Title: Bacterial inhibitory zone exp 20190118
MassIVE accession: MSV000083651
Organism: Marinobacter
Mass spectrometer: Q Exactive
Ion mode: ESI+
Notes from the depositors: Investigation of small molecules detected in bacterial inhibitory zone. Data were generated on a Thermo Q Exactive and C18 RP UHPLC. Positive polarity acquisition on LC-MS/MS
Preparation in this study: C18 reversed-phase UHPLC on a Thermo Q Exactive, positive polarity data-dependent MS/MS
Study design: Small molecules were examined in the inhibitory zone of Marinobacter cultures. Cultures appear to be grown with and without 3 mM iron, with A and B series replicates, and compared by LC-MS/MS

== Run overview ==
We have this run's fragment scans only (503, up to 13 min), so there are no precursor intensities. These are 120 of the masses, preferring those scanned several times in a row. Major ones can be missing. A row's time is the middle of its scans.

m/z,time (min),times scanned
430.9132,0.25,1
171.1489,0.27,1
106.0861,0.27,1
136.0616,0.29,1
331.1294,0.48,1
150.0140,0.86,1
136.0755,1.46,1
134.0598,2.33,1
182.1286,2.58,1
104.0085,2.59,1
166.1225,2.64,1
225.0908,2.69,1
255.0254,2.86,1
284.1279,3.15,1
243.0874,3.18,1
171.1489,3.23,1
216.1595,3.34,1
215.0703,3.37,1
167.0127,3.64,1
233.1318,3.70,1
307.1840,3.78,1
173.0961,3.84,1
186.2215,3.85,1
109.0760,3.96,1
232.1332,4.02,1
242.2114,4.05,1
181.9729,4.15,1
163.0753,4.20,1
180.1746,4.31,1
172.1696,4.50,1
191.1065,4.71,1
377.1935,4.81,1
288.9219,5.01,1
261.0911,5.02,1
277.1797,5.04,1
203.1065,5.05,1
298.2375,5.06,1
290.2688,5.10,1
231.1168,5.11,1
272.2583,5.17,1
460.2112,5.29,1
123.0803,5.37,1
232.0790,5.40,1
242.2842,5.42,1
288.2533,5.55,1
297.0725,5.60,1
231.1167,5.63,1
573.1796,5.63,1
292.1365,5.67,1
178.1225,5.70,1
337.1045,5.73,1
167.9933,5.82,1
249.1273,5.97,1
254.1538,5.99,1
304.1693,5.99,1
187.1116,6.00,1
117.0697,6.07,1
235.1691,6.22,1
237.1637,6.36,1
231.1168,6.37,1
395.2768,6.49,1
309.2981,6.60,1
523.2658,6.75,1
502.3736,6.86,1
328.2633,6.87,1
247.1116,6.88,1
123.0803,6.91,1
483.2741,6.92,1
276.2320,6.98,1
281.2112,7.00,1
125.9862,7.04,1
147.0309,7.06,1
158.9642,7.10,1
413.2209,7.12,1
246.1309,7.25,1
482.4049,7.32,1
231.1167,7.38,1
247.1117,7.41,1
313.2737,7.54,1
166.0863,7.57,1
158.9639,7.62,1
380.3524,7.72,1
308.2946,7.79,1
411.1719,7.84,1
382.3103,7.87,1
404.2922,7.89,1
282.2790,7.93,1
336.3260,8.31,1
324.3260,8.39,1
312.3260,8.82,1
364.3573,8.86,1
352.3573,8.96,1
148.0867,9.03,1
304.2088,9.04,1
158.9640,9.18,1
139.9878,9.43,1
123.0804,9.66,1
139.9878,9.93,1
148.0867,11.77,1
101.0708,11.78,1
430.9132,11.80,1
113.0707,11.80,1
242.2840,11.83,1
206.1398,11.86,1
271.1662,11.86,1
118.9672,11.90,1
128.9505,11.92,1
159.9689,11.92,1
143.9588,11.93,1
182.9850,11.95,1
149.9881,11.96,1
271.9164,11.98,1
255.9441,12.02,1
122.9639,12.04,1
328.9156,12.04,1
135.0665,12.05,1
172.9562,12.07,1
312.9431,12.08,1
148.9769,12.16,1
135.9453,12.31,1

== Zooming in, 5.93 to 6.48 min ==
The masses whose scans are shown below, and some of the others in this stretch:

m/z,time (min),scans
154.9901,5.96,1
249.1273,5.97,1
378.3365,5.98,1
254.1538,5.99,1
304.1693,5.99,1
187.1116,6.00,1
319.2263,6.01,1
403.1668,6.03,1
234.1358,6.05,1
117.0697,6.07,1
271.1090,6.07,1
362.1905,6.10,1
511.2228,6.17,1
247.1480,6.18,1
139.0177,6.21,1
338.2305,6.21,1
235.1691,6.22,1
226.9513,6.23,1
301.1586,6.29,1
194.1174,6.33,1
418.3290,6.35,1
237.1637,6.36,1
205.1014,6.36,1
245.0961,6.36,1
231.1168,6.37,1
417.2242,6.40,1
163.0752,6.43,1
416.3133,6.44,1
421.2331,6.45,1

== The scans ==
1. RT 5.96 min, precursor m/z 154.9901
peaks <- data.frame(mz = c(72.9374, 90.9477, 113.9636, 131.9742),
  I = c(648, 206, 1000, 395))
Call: Reads as inorganic or metal-containing ion. Confidence 0.80.

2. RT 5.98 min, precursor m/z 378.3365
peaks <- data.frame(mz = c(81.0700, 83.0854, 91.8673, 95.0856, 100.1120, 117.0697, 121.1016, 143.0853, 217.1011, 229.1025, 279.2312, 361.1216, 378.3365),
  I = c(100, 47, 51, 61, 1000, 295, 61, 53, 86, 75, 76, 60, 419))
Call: Likely formula C24H43NO2 ([M+H]+, ion C24H44NO2+). Confidence 0.82.
Peaks:
- 81.0700 C6H9+
- 83.0854 C6H11+
- 95.0856 C7H11+
- 100.1120 C6H14N+
- 117.0697 C9H9+
- 121.1016 C9H13+
- 143.0853 C11H11+
- 279.2312 C18H31O2+ (loss of C6H13N)
- 378.3365 C24H44NO2+ (precursor)

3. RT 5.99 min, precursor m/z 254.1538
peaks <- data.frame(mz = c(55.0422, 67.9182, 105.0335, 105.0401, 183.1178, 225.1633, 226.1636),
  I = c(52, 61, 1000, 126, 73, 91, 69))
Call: Best ion formula, uncertain: C17H20NO+. Confidence 0.87.
Peaks:
- 105.0335 C7H5O+
- 183.1178 C14H15+ (loss of C3H5NO)

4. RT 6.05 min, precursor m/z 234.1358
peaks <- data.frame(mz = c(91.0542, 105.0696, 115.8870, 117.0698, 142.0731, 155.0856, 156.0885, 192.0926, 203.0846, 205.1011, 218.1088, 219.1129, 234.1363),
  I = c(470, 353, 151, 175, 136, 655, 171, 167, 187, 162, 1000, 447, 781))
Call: No confident formula. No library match.

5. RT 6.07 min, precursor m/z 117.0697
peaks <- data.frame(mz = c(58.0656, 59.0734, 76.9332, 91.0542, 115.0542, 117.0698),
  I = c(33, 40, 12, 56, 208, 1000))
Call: Ion formula C9H9+; adduct and structure open.

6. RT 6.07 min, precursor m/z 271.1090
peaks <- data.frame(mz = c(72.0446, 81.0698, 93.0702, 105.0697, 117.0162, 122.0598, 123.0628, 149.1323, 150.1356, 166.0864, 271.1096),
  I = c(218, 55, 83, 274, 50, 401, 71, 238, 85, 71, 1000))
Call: Best ion formula, uncertain: C18H16NaO+. This ion alone may not settle the call.

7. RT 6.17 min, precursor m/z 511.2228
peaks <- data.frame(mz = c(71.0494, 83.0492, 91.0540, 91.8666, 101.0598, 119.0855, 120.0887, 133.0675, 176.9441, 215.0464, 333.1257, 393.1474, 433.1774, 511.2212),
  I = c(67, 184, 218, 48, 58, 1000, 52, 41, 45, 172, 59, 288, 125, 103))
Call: Best ion formula, uncertain: C29H36O6P+. Confidence 0.78.
Peaks:
- 71.0494 C4H7O+
- 83.0492 C5H7O+
- 91.0540 C7H7+
- 101.0598 C5H9O2+
- 119.0855 C9H11+
- 215.0464 C9H12O4P+
- 333.1257 C18H22O4P+
- 433.1774 C23H30O6P+ (loss of C6H6)
- 511.2212 C29H36O6P+ (precursor)
Chance of each structure for C29H35O6P [M+H]+:
- 0.10 CC(C)(c1ccccc1)c1ccc(OP2(=O)OCC(CO)(CO)CO2)c(C(C)(C)c2ccccc2)c1 (in silico)
- 0.90 something else

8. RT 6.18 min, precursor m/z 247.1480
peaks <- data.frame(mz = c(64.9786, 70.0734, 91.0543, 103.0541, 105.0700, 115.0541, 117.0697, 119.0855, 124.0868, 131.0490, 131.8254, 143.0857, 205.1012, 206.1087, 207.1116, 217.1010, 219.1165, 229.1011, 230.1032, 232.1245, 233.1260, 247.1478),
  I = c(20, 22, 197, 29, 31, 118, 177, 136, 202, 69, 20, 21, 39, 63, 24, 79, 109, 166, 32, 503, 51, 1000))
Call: Neutral losses: C2H4 to 219.1165. Small ions: 117.0697 C9H9+, 115.0541 C9H7+, 103.0541 C8H7+, 91.0543 C7H7+. Commonly read as 91.0543 (benzyl or tropylium), though other structures fit. No confident formula. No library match.

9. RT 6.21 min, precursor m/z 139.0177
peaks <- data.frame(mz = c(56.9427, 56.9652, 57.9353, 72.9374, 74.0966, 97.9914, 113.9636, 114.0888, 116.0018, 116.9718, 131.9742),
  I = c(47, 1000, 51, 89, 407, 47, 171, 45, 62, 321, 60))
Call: Reads as inorganic or metal-containing ion. Confidence 0.80.

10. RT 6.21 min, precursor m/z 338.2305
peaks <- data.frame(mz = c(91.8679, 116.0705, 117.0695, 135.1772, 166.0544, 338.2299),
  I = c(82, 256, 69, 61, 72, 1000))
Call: Small ions: 117.0695 C9H9+, 116.0705 C5H10NO2+. No confident formula. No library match.

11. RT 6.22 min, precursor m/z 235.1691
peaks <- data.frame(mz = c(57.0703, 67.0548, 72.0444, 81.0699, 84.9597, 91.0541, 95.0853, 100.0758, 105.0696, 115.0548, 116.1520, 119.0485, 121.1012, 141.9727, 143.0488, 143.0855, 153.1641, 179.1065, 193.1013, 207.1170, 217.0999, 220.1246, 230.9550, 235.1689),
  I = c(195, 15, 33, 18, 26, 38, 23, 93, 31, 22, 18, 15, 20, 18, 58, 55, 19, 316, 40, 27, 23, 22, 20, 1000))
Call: Ion formula C15H23O2+; adduct and structure open. Confidence 0.99.
Peaks:
- 57.0703 C4H9+
- 67.0548 C5H7+
- 81.0699 C6H9+
- 91.0541 C7H7+
- 95.0853 C7H11+
- 105.0696 C8H9+
- 115.0548 C9H7+
- 119.0485 C8H7O+
- 121.1012 C9H13+
- 153.1641 C11H21+ (loss of C4H2O2)
- 179.1065 C11H15O2+ (loss of C4H8)
- 235.1689 C15H23O2+ (precursor)
Chance of each structure for C15H22O2 [M+H]+:
- 0.11 Petasol, C=C(C)C1CC2(C)C(=CC1=O)CCC(O)C2C
- 0.89 something else

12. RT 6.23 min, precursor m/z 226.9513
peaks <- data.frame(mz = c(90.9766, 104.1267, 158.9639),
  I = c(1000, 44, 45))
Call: Reads as salt cluster ion. Confidence 0.65.

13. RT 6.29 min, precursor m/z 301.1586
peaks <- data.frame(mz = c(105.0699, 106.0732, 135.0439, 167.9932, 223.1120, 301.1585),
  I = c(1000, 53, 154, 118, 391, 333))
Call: Neutral losses: C6H6 to 223.1120. Ranked ion formulas (unconfirmed): C22H21O+, score 0.77. If C22H21O+: peaks explained: 223.1120 C16H15O+, 105.0699 C8H9+. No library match.

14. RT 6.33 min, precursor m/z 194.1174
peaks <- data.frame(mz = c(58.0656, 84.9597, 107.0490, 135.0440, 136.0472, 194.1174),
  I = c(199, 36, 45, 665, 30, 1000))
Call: [M]+ of C11H16NO2; best candidate, uncertain: (4-carboxyphenyl)methyl-trimethylazanium, C[N+](C)(C)Cc1ccc(C(=O)O)cc1. Confidence 0.57.
Peaks:
- 58.0656 C3H8N+
- 107.0490 C7H7O+ (loss of C4H9NO)
- 135.0440 C8H7O2+ (loss of C3H9N)
- 194.1174 C11H16NO2+ (precursor)
Chance of each structure for C11H16NO2 [M]+:
- 0.57 (4-carboxyphenyl)methyl-trimethylazanium, C[N+](C)(C)Cc1ccc(C(=O)O)cc1
- 0.06 (3-carboxyphenyl)methyl-trimethylazanium, C[N+](C)(C)Cc1cccc(C(=O)O)c1
- 0.37 something else

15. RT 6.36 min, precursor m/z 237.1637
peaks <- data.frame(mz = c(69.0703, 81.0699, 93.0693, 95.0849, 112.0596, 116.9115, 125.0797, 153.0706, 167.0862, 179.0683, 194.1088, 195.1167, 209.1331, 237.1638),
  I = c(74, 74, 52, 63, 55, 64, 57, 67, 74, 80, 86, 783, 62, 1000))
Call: Best ion formula, uncertain: C18H21+. Confidence 0.83.
Peaks:
- 69.0703 C5H9+
- 81.0699 C6H9+
- 93.0693 C7H9+
- 95.0849 C7H11+
- 153.0706 C12H9+ (loss of C6H12)
- 167.0862 C13H11+ (loss of C5H10)
- 194.1088 C15H14+•
- 195.1167 C15H15+ (loss of C3H6)
- 209.1331 C16H17+ (loss of C2H4)
- 237.1638 C18H21+ (precursor)

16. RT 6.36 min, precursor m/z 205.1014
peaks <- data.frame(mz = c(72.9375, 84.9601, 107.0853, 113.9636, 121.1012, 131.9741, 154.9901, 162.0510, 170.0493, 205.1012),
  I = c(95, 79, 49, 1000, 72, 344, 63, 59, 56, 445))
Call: Reads as inorganic or metal-containing ion. A better scan would help confirm this. Confidence 0.78.

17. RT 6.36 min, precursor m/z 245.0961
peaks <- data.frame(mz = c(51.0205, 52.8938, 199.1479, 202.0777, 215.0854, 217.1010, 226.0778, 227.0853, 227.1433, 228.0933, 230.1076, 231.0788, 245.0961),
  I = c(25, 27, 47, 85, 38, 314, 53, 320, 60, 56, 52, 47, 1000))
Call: Likely formula C18H12O ([M+H]+, ion C18H13O+). Confidence 0.86.
Peaks:
- 202.0777 C16H10+•
- 215.0854 C17H11+ (loss of CH2O)
- 217.1010 C17H13+ (loss of CO)
- 226.0778 C18H10+•
- 227.0853 C18H11+ (loss of H2O)
- 228.0933 C18H12+•
- 245.0961 C18H13O+ (precursor)

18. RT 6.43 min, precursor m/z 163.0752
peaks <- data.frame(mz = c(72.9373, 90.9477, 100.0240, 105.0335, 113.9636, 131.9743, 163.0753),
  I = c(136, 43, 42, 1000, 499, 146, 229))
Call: Ion formula C10H11O2+; adduct and structure open. Confidence 0.92.
Peaks:
- 105.0335 C7H5O+ (loss of C3H6O)
- 163.0753 C10H11O2+ (precursor)

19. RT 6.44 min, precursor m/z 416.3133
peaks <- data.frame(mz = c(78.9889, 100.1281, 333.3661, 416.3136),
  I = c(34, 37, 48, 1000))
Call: Best ion formula, uncertain: C24H43NNaO3+. This ion alone may not settle the call.

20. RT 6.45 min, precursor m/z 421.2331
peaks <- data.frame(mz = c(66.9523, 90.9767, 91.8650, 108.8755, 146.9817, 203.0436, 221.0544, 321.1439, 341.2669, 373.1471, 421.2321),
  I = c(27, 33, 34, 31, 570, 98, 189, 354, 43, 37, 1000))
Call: Likely formula C18H39O7P ([M+Na]+, ion C18H39NaO7P+). Confidence 0.99. Likely class: Organic phosphoric acids and derivatives.
Peaks:
- 146.9817 C2H5NaO4P+
- 203.0436 C6H13NaO4P+
- 221.0544 C6H15NaO5P+
- 321.1439 C12H27NaO6P+
- 341.2669 C18H38NaO4+ (loss of HPO3)
- 421.2321 C18H39NaO7P+ (precursor)
Chance of each structure for C18H39O7P [M+Na]+:
- 0.17 Tri(butoxyethyl)phosphate, CCCCOCCOP(=O)(OCCOCCCC)OCCOCCCC
- 0.83 something else

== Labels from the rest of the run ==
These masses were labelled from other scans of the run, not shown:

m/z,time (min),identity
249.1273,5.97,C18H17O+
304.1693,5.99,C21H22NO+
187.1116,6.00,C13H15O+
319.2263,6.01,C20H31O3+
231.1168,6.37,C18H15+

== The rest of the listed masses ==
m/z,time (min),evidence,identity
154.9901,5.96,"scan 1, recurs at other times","probably an inorganic or metal-containing ion (perhaps background, or a peak's tail)"
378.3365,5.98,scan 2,probably C24H43NO2 [M+H]+
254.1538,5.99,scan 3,tentatively C17H20NO+
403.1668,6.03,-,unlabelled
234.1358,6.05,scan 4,unlabelled
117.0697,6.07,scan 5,probably C9H9+
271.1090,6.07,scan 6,tentatively C18H16NaO+
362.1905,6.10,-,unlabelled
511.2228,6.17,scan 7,tentatively C29H36O6P+
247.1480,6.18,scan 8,unlabelled
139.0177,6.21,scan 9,probably an inorganic or metal-containing ion
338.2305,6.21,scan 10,unlabelled
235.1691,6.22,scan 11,C15H23O2+
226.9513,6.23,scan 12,probably a salt cluster ion
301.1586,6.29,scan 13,unlabelled
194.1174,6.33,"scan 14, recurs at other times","tentatively (4-carboxyphenyl)methyl-trimethylazanium, C11H16NO2 [M]+, usually a lab contaminant (perhaps background, or a peak's tail)"
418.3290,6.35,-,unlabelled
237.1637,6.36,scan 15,tentatively C18H21+
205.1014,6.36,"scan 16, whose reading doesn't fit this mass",unlabelled
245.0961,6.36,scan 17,probably C18H12O [M+H]+
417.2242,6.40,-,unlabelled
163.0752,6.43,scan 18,C10H11O2+
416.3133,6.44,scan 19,tentatively C24H43NNaO3+
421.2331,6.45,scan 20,probably C18H39O7P [M+Na]+